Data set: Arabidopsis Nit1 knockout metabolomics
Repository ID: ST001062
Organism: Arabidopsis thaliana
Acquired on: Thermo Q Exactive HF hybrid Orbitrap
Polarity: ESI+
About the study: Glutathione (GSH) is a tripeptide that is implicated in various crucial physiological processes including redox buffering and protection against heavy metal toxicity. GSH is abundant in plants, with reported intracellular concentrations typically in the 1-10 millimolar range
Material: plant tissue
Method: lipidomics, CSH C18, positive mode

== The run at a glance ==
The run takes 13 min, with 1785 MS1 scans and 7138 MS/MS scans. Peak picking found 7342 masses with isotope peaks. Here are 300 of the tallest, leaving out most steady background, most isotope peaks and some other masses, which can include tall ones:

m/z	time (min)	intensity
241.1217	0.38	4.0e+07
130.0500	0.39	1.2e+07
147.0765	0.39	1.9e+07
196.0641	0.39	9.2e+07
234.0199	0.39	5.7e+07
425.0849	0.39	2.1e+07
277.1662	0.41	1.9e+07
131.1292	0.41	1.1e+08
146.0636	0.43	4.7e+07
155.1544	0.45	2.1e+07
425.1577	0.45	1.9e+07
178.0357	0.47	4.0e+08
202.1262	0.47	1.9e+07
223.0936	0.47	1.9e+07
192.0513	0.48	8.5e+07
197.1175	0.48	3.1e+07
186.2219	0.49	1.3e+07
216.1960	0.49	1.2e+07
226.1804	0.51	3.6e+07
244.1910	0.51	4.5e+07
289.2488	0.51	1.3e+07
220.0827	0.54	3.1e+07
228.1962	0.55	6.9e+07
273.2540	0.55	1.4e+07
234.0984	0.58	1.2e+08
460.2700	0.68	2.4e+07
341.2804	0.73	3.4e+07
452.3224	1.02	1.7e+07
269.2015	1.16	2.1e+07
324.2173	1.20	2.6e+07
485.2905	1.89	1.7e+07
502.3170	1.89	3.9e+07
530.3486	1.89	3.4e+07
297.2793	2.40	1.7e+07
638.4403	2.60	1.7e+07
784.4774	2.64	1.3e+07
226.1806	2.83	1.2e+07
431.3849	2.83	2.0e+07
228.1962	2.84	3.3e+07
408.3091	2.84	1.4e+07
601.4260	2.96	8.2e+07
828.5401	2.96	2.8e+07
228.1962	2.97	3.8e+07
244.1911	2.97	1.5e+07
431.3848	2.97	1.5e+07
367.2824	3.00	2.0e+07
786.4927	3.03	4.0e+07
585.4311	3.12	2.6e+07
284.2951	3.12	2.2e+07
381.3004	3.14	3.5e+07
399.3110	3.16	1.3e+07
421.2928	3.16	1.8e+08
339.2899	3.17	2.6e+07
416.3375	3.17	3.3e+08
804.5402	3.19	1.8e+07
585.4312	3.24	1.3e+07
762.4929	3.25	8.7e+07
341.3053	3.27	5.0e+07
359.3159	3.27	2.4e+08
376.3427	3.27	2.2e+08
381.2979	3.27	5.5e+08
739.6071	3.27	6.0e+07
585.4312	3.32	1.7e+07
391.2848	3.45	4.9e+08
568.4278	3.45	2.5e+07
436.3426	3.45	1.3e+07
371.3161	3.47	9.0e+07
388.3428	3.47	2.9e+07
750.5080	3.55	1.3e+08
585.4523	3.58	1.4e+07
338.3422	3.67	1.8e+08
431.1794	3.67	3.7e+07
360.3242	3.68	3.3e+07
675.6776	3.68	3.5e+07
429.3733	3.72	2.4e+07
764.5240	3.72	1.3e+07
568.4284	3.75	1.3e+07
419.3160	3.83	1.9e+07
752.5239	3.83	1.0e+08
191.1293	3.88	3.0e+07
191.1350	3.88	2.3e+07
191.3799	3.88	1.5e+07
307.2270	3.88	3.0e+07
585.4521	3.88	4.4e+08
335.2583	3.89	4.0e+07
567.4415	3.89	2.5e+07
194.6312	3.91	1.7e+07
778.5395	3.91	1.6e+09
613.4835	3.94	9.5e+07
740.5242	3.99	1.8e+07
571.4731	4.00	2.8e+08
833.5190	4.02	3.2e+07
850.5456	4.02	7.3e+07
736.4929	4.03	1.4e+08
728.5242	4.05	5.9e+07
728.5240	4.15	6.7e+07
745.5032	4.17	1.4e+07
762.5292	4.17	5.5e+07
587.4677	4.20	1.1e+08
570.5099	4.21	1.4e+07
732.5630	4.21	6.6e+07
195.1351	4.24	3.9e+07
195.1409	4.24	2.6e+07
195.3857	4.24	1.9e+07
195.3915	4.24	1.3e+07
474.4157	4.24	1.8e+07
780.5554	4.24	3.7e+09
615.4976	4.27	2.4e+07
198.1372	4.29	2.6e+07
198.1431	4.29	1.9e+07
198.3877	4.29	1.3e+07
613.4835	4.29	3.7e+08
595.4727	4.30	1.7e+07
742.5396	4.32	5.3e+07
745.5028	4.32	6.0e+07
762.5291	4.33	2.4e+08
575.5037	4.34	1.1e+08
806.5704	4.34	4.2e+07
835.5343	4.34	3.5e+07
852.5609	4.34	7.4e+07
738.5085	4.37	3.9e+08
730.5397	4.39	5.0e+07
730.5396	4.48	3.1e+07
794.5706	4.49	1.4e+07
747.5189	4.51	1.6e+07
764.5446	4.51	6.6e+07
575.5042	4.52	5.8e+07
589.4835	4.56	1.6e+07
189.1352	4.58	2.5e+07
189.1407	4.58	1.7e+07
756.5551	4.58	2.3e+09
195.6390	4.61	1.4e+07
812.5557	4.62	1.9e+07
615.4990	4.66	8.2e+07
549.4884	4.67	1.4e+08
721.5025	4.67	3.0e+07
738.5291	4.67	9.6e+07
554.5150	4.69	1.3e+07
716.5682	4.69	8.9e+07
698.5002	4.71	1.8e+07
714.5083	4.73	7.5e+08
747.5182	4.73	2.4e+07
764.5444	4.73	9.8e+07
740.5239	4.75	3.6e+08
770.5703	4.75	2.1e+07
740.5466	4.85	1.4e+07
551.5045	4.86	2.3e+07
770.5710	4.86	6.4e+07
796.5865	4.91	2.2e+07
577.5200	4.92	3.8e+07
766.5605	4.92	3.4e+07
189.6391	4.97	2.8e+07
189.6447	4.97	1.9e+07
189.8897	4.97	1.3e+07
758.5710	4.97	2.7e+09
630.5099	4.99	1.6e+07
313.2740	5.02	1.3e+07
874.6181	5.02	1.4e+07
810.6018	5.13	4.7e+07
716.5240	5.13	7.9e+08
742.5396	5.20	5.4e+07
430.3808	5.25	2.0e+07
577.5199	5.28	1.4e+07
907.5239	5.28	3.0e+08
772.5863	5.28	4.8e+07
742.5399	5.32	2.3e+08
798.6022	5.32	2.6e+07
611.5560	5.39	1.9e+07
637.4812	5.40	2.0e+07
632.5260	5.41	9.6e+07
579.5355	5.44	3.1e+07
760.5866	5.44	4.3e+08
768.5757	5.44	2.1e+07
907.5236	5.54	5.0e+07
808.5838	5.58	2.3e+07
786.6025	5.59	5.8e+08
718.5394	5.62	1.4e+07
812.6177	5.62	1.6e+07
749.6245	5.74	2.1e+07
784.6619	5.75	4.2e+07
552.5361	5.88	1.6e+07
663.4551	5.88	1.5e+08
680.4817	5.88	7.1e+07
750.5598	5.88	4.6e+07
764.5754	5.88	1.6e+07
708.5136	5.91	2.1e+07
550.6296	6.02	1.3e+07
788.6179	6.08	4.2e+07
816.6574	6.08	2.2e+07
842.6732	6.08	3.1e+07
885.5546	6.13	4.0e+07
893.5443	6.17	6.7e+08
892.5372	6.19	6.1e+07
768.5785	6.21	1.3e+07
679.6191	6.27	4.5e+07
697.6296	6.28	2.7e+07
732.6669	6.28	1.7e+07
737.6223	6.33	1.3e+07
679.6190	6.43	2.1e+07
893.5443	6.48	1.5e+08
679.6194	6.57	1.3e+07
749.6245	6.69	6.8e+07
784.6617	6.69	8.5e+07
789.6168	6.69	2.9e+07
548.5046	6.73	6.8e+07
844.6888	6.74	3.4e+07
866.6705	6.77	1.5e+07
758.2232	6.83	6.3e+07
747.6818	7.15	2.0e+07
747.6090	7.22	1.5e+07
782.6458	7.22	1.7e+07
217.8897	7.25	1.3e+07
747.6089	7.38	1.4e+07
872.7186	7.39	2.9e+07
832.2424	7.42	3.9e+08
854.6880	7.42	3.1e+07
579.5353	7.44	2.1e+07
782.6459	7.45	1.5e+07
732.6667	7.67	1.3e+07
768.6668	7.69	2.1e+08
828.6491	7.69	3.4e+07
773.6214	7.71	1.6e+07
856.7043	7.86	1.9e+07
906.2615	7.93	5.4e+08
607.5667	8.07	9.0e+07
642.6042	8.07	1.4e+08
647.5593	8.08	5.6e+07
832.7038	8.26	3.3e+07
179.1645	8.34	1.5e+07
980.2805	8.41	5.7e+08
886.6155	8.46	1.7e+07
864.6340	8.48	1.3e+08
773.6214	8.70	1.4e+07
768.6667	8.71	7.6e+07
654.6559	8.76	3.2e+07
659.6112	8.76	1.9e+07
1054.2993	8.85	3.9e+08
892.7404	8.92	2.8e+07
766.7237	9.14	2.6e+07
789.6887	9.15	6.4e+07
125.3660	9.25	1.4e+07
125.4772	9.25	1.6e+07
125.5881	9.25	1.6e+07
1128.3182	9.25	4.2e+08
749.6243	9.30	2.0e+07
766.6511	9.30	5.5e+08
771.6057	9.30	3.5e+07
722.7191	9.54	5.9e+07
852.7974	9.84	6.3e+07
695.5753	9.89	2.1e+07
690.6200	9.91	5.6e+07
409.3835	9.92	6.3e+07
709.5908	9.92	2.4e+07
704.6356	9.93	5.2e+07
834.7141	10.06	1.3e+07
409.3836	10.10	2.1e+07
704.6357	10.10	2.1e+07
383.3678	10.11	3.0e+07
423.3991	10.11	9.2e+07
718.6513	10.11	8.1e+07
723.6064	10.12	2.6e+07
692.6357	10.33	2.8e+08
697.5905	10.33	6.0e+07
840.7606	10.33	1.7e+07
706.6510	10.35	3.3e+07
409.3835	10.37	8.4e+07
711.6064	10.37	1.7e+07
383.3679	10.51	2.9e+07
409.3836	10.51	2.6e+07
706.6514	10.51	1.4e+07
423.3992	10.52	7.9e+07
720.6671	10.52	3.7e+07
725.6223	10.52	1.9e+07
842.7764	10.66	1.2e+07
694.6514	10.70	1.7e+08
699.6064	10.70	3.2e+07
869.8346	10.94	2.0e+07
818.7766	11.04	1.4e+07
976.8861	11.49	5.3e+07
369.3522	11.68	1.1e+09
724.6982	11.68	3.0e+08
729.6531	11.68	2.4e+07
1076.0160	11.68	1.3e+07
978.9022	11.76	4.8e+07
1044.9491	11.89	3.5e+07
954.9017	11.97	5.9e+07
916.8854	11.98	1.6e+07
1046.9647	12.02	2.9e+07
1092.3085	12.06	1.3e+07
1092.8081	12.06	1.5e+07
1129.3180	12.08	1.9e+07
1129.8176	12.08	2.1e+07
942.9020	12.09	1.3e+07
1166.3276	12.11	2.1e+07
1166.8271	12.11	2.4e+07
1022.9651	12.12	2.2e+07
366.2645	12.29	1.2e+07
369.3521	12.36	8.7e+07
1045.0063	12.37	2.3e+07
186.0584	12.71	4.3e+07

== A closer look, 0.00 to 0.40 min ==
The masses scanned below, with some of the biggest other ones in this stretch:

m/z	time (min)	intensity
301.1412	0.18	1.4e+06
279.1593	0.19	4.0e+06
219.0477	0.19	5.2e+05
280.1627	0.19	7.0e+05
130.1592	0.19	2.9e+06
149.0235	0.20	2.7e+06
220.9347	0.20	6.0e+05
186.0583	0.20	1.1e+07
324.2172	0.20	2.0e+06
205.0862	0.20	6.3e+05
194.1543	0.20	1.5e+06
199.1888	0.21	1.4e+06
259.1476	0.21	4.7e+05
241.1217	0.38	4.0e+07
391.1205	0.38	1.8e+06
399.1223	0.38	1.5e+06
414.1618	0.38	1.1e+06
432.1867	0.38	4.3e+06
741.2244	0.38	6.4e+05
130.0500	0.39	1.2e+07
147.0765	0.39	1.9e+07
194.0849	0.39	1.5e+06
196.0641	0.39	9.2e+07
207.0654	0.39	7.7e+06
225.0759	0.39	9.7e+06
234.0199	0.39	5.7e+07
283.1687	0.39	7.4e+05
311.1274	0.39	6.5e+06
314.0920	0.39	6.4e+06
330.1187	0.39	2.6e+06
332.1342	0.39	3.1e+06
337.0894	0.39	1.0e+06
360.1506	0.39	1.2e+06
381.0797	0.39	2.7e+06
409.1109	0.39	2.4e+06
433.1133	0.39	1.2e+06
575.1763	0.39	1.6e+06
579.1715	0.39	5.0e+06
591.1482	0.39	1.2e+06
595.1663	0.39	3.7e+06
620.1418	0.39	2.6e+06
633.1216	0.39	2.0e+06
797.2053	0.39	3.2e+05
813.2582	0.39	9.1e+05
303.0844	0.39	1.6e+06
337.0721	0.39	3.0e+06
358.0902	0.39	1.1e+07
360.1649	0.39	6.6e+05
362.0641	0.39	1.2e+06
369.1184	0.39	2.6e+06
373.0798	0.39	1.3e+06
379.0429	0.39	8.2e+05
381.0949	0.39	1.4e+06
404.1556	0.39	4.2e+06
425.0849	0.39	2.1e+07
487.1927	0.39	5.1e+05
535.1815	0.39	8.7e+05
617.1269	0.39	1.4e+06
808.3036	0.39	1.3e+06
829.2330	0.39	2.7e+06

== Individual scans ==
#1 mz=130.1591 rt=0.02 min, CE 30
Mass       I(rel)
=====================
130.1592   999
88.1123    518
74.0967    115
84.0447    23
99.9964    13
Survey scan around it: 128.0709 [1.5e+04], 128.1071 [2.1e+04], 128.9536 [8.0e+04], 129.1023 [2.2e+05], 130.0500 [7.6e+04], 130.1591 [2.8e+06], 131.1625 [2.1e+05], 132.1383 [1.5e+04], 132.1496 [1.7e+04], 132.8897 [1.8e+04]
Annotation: Ion formula C8H20N+; adduct and structure open. Estimated probability 1.00.
Assigned peaks: 74.0967: C4H12N+ (loss of C4H8); 88.1123: C5H14N+ (loss of C3H6); 130.1592: C8H20N+ (precursor)

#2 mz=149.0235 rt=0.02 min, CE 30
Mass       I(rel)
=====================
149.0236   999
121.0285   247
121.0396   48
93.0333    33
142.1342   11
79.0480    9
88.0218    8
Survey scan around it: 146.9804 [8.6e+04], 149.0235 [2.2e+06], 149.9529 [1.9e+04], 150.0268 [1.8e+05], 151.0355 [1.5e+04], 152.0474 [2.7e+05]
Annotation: Ion formula C8H5O3+; adduct and structure open. Estimated probability 1.00.
Assigned peaks: 93.0333: C6H5O+ (loss of C2O2); 121.0285: C7H5O2+ (loss of CO); 149.0236: C8H5O3+ (precursor)

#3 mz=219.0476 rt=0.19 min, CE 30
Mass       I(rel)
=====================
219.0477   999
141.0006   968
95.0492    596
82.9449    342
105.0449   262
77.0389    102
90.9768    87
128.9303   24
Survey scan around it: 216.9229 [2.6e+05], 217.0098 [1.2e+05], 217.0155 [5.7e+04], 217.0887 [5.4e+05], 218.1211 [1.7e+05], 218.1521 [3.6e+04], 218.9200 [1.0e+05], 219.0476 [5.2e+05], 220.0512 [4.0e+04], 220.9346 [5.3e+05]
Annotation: Ion C12H11O2S+, likely [M+H]+ of C12H10O2S; structure open. Estimated probability 0.97.
Candidates for C12H10O2S [M+H]+, with the chance of each: Diphenylsulfone, O=S(=O)(c1ccccc1)c1ccccc1 (0.44); other (0.56)
Assigned peaks: 77.0389: C6H5+; 95.0492: C6H7O+; 141.0006: C6H5O2S+ (loss of C6H6); 219.0477: C12H11O2S+ (precursor)

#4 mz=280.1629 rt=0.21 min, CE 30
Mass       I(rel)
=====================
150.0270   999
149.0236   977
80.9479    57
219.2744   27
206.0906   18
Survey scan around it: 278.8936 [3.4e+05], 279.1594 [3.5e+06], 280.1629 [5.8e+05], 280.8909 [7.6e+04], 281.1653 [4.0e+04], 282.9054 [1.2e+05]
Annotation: Ion formula C16H23O4+; adduct and structure open. What was isolated is the M+1 isotope of that ion.

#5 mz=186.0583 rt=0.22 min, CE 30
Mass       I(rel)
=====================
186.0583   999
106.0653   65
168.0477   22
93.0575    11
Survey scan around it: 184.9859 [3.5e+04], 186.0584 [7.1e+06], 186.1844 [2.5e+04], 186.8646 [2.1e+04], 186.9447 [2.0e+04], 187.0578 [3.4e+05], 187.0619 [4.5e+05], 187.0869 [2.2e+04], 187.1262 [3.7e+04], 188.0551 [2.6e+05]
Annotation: Ion formula probably C8H12NO2S+. This spectrum alone may not be enough to confirm it. Estimated probability 0.59.
Assigned peaks: 93.0575: C6H7N+•; 106.0653: C7H8N+ (loss of CH4O2S); 168.0477: C8H10NOS+ (loss of H2O); 186.0583: C8H12NO2S+ (precursor)

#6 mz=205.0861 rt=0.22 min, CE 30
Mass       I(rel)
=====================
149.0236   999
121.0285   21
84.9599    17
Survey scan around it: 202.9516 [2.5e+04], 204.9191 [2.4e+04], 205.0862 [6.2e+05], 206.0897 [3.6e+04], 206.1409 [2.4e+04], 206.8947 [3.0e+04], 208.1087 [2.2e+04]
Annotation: Ion formula probably C12H13O3+. May be an in-source fragment. Estimated probability 0.88.
Assigned peaks: 149.0236: C8H5O3+ (loss of C4H8)

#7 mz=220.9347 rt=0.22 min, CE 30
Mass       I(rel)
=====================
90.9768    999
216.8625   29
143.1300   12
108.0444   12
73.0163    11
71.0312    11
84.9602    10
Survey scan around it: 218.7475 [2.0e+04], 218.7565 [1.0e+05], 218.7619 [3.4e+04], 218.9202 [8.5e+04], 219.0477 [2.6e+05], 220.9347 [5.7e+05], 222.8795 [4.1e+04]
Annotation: Likely inorganic or metal-containing ion. Estimated probability 0.65.

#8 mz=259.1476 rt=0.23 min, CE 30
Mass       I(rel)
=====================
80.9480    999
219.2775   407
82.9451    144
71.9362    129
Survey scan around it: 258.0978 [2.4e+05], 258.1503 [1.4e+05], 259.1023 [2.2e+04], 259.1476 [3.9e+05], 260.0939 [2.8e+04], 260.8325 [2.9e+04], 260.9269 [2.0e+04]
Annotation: Ion formula probably C12H23N2O2S+. Another ion of the same compound would help confirm this.

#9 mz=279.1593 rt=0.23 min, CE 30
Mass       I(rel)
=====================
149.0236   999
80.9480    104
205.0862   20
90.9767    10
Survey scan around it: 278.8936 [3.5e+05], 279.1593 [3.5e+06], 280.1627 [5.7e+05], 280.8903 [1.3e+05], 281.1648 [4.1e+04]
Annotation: Ion C16H23O4+, likely [M+H]+ of C16H22O4; structure open. Estimated probability 1.00. Likely class: Benzene and substituted derivatives.
Assigned peaks: 149.0236: C8H5O3+

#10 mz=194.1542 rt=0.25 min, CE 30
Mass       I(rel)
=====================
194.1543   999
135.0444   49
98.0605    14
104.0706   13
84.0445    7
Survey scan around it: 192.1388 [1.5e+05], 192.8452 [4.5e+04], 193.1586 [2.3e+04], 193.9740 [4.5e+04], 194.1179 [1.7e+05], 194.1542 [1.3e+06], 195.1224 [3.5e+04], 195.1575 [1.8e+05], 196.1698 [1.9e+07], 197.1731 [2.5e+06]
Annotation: Ion formula probably C12H20NO+. This spectrum alone may not be enough to confirm it.

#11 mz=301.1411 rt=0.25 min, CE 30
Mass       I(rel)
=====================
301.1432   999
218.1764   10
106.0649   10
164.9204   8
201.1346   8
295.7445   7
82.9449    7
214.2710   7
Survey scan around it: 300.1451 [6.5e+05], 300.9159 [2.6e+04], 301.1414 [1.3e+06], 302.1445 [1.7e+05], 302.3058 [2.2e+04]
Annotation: Ion formula C16H22NaO4+; adduct and structure open. Another ion of the same compound would help confirm this.

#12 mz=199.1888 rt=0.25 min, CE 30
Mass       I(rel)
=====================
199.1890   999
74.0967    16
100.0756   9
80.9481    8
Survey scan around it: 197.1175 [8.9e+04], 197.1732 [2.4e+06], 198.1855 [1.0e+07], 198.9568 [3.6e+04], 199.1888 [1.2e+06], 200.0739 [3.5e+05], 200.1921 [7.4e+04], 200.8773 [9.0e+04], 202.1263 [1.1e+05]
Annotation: Ion formula C12H24NO+; adduct and structure open. What was isolated is the M+1 isotope of that ion. Estimated probability 0.91.

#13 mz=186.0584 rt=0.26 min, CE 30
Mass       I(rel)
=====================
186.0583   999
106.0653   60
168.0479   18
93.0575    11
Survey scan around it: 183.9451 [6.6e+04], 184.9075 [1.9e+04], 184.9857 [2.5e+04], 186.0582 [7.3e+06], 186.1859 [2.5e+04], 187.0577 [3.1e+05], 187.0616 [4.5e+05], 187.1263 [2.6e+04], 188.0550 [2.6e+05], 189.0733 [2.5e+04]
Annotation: Ion formula probably C8H12NO2S+. This spectrum alone may not be enough to confirm it. Estimated probability 0.73.
Assigned peaks: 93.0575: C6H7N+•; 106.0653: C7H8N+ (loss of CH4O2S); 168.0479: C8H10NOS+ (loss of H2O); 186.0583: C8H12NO2S+ (precursor)

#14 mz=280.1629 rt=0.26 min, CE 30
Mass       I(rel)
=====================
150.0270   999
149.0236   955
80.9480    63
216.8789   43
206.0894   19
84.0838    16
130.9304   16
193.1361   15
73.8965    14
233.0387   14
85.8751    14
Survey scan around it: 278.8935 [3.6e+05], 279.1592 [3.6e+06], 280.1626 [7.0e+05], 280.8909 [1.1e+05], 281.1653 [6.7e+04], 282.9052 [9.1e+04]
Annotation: Ion formula C16H23O4+; adduct and structure open. What was isolated is the M+1 isotope of that ion.

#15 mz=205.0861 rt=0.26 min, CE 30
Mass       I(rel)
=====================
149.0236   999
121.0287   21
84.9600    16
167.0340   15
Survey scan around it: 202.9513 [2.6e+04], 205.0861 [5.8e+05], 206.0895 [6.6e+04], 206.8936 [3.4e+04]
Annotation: Ion formula C12H13O3+; adduct and structure open. May be an in-source fragment. Estimated probability 1.00.
Assigned peaks: 149.0236: C8H5O3+ (loss of C4H8)

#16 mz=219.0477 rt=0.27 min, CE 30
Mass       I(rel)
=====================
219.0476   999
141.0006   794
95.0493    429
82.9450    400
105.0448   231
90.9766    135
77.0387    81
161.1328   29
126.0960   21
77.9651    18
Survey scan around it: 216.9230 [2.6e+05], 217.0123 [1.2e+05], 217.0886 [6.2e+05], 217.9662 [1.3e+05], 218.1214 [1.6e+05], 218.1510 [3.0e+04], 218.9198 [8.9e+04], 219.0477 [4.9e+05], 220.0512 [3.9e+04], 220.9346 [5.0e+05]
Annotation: Likely Diphenylsulfone, O=S(=O)(c1ccccc1)c1ccccc1 or a close isomer (C12H10O2S, [M+H]+). Estimated probability 0.82.
Candidates for C12H10O2S [M+H]+, with the chance of each: Diphenylsulfone, O=S(=O)(c1ccccc1)c1ccccc1 (0.45); other (0.55)
Assigned peaks: 77.0387: C6H5+; 95.0493: C6H7O+; 141.0006: C6H5O2S+ (loss of C6H6); 219.0476: C12H11O2S+ (precursor)

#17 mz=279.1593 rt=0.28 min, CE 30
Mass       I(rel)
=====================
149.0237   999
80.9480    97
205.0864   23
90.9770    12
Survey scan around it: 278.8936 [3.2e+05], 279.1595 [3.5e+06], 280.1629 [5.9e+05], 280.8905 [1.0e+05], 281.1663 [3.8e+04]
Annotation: Ion C16H23O4+, likely [M+H]+ of C16H22O4; structure open. Estimated probability 1.00.
Assigned peaks: 149.0237: C8H5O3+

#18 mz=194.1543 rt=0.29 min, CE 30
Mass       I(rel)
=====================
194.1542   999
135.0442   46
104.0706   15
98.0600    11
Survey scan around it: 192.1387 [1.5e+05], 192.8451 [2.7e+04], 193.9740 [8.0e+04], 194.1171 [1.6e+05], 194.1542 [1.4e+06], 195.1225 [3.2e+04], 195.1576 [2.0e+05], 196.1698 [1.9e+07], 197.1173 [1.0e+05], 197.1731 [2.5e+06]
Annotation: Ion formula C12H20NO+; adduct and structure open. Another ion of the same compound would help confirm this.

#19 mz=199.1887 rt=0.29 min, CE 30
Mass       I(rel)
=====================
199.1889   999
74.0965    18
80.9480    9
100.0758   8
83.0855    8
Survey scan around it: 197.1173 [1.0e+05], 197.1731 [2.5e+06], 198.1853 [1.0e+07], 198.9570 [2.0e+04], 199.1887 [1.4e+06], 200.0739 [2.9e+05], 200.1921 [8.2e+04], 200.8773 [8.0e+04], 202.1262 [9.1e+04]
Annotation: Ion formula probably C12H24NO+. What was isolated is the M+1 isotope of that ion. Estimated probability 0.73.

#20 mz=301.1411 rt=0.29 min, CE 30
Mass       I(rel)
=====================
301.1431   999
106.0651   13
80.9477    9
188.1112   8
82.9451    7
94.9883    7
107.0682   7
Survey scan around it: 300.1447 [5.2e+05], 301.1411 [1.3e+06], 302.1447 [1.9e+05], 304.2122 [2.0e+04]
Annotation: Ion formula C16H22NaO4+; adduct and structure open. Another ion of the same compound would help confirm this.

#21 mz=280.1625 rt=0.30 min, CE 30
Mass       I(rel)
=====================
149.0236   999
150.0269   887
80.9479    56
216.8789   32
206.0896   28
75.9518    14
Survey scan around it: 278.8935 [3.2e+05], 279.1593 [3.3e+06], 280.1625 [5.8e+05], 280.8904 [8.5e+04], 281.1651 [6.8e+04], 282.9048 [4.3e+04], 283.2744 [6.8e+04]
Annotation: Ion C16H23O4+, likely [M+H]+ of C16H22O4; structure open. What was isolated is the M+1 isotope of that ion. Estimated probability 0.71.

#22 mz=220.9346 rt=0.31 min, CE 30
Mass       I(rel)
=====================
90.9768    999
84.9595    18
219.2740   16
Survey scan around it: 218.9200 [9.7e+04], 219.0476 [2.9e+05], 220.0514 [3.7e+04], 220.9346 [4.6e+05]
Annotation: Likely inorganic or metal-containing ion. This scan alone may not settle the call. Estimated probability 0.78.

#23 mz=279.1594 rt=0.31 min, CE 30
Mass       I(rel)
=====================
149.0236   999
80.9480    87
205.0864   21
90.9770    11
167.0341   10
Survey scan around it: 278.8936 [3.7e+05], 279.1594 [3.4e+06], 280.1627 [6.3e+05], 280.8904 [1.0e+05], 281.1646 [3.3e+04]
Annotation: Ion C16H23O4+, likely [M+H]+ of C16H22O4; structure open. Estimated probability 0.77. Likely class: Benzene and substituted derivatives.
Candidates for C16H22O4 [M+H]+, with the chance of each: Dibutyl phthalate, CCCCOC(=O)c1ccccc1C(=O)OCCCC (0.41); Diisobutyl phthalate, CC(C)COC(=O)c1ccccc1C(=O)OCC(C)C (0.06); Octyl hydrogen phthalate, CCCCCCCCOC(=O)c1ccccc1C(=O)O (0.04); other (0.49)
Assigned peaks: 149.0236: C8H5O3+

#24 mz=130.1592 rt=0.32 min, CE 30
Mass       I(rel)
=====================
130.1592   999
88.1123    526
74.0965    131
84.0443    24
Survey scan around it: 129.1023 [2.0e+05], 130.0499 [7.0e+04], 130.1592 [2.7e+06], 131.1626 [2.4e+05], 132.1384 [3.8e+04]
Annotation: Ion formula C8H20N+; adduct and structure open. Estimated probability 1.00. Likely class: Organonitrogen compounds.
Assigned peaks: 74.0965: C4H12N+ (loss of C4H8); 88.1123: C5H14N+ (loss of C3H6); 130.1592: C8H20N+ (precursor)

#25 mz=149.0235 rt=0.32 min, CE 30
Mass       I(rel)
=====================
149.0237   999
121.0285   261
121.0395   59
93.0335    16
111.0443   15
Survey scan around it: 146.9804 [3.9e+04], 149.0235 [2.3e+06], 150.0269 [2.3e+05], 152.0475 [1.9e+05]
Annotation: Ion formula C8H5O3+; adduct and structure open. Estimated probability 1.00.
Assigned peaks: 93.0335: C6H5O+ (loss of C2O2); 121.0285: C7H5O2+ (loss of CO); 149.0237: C8H5O3+ (precursor)

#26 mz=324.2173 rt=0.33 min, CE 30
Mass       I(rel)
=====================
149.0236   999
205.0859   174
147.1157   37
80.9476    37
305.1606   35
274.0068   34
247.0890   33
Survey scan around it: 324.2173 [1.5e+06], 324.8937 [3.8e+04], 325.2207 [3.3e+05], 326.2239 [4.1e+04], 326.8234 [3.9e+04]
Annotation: Ion C18H30NO4+, likely [M+NH4]+ of C18H26O4; structure open. Estimated probability 0.97.
Candidates for C18H26O4 [M+NH4]+, with the chance of each: 1-O-butyl 2-O-hexyl benzene-1,2-dicarboxylate, CCCCCCOC(=O)c1ccccc1C(=O)OCCCC (0.12); other (0.88)
Assigned peaks: 149.0236: C8H5O3+

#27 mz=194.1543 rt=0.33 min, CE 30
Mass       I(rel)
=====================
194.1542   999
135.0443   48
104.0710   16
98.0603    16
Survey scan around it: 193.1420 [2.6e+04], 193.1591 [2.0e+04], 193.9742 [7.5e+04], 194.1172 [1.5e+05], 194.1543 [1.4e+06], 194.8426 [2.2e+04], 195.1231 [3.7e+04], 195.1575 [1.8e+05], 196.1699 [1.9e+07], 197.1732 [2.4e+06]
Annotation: Ion formula probably C12H20NO+. Another ion of the same compound would help confirm this.

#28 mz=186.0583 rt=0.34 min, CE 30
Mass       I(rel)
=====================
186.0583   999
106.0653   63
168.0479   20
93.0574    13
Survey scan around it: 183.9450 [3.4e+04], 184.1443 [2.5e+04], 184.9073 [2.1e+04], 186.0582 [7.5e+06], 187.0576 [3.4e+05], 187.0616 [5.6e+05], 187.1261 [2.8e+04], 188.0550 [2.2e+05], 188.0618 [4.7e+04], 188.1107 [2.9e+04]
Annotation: Ion formula probably C8H12NO2S+. This spectrum alone may not be enough to confirm it. Estimated probability 0.64.
Assigned peaks: 93.0574: C6H7N+•; 106.0653: C7H8N+ (loss of CH4O2S); 168.0479: C8H10NOS+ (loss of H2O); 186.0583: C8H12NO2S+ (precursor)

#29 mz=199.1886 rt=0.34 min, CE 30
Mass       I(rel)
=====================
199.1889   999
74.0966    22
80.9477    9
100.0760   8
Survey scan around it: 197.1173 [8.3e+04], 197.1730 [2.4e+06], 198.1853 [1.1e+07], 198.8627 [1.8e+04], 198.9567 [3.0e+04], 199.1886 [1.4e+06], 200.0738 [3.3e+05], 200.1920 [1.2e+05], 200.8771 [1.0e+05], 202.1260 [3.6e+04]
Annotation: Ion formula C12H24NO+; adduct and structure open. What was isolated is the M+1 isotope of that ion. Estimated probability 0.91.

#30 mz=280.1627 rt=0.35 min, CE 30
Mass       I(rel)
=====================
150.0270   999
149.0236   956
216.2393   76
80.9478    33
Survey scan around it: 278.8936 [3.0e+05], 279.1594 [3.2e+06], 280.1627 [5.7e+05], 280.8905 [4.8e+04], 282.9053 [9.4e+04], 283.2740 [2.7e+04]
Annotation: Ion formula C16H23O4+; adduct and structure open. What was isolated is the M+1 isotope of that ion.

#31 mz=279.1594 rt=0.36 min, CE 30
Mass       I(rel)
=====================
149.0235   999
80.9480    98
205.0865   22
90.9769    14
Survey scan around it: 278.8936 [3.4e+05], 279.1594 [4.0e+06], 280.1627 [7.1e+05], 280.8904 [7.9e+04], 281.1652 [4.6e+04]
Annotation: Ion C16H23O4+, likely [M+H]+ of C16H22O4; structure open. Estimated probability 1.00. Likely class: Benzene and substituted derivatives.
Assigned peaks: 149.0235: C8H5O3+

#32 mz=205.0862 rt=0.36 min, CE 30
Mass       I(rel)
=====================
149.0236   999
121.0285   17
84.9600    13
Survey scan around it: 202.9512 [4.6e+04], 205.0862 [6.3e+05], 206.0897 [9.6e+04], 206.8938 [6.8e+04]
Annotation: Ion formula C12H13O3+; adduct and structure open. Estimated probability 0.96.
Assigned peaks: 149.0236: C8H5O3+ (loss of C4H8)

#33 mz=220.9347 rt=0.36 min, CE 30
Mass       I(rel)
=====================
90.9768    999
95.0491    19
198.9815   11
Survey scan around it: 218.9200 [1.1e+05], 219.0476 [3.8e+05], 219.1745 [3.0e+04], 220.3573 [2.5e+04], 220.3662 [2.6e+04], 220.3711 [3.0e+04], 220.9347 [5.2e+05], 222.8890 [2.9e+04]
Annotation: Likely inorganic or metal-containing ion. This scan alone may not settle the call. Estimated probability 0.78.

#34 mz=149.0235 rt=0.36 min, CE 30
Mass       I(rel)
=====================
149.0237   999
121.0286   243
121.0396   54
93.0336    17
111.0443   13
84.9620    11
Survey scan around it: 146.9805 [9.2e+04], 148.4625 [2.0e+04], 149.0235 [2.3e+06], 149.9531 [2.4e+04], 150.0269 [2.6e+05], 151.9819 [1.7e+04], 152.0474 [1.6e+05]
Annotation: Ion formula C8H5O3+; adduct and structure open. Estimated probability 1.00.
Assigned peaks: 93.0336: C6H5O+ (loss of C2O2); 121.0286: C7H5O2+ (loss of CO); 149.0237: C8H5O3+ (precursor)

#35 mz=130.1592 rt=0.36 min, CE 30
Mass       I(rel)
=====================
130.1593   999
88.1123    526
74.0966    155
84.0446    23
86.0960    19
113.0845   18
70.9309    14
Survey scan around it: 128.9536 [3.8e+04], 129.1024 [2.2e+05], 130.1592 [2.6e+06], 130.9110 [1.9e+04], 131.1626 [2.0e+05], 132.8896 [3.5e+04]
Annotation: Ion formula C8H20N+; adduct and structure open. Estimated probability 1.00.
Assigned peaks: 74.0966: C4H12N+ (loss of C4H8); 88.1123: C5H14N+ (loss of C3H6); 130.1593: C8H20N+ (precursor)

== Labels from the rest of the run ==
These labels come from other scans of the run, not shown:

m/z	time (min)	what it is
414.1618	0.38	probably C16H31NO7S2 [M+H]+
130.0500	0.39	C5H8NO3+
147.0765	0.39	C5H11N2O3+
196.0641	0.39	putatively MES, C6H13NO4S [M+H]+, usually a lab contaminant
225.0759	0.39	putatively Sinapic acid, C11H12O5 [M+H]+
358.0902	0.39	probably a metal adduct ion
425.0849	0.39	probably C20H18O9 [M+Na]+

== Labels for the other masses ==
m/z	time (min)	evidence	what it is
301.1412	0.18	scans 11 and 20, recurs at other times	probably C16H22NaO4+ (perhaps background, or a peak's tail)
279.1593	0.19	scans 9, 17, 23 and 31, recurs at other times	probably C16H22O4 [M+H]+ (perhaps background, or a peak's tail)
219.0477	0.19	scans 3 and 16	likely Diphenylsulfone or an isomer, C12H10O2S [M+H]+, usually a lab contaminant
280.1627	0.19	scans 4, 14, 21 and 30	perhaps an isotope peak of C16H23O4+
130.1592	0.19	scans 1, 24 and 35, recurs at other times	C8H20N+ (perhaps background, or a peak's tail)
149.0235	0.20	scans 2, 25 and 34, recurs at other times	C8H5O3+ (perhaps background, or a peak's tail)
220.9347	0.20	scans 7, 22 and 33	probably an inorganic or metal-containing ion
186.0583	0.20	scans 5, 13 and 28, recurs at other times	tentatively C8H12NO2S+ (perhaps background, or a peak's tail)
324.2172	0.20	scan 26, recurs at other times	probably C18H26O4 [M+NH4]+ (perhaps background, or a peak's tail)
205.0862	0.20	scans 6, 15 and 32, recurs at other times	tentatively C12H13O3+ (perhaps background, or a peak's tail)
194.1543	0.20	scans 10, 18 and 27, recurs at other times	tentatively C12H20NO+ (perhaps background, or a peak's tail)
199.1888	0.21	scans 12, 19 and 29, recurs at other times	perhaps an isotope peak of C12H24NO+ (perhaps background, or a peak's tail)
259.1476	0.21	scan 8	tentatively C12H23N2O2S+
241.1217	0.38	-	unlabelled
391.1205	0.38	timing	probably [2M+H]+ of the molecule that gives 196.0641 (putatively MES), usually a lab contaminant
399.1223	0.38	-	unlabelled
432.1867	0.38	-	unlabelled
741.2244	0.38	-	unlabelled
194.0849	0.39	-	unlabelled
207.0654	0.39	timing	probably [M+H-H2O]+ of the molecule that gives 225.0759 (putatively Sinapic acid)
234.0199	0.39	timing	probably [M+K]+ of the molecule that gives 196.0641 (putatively MES), usually a lab contaminant
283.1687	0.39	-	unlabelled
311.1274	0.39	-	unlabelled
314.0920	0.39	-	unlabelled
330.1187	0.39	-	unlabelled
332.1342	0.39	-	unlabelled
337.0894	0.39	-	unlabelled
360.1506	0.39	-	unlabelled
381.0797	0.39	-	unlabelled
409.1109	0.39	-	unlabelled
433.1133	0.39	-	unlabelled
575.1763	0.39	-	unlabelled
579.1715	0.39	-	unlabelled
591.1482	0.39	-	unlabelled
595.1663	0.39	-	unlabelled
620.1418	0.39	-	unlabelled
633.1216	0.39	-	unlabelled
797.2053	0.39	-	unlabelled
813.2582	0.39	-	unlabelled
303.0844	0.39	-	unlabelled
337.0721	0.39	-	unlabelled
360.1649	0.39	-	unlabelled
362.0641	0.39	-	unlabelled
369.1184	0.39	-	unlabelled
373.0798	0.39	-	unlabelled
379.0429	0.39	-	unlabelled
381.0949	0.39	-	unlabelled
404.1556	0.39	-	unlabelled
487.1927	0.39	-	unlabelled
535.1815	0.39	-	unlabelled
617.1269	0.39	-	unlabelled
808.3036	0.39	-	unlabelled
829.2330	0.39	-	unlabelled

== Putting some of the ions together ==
- At 0.39 min, 3 masses probably come from one molecule, putatively MES (C6H13NO4S), usually a lab contaminant: 196.0641 [M+H]+, 234.0199 [M+K]+ and 391.1205 [2M+H]+.
- At 0.39 min, 2 masses probably come from one molecule, putatively Sinapic acid (C11H12O5): 225.0759 [M+H]+ and 207.0654 [M+H-H2O]+.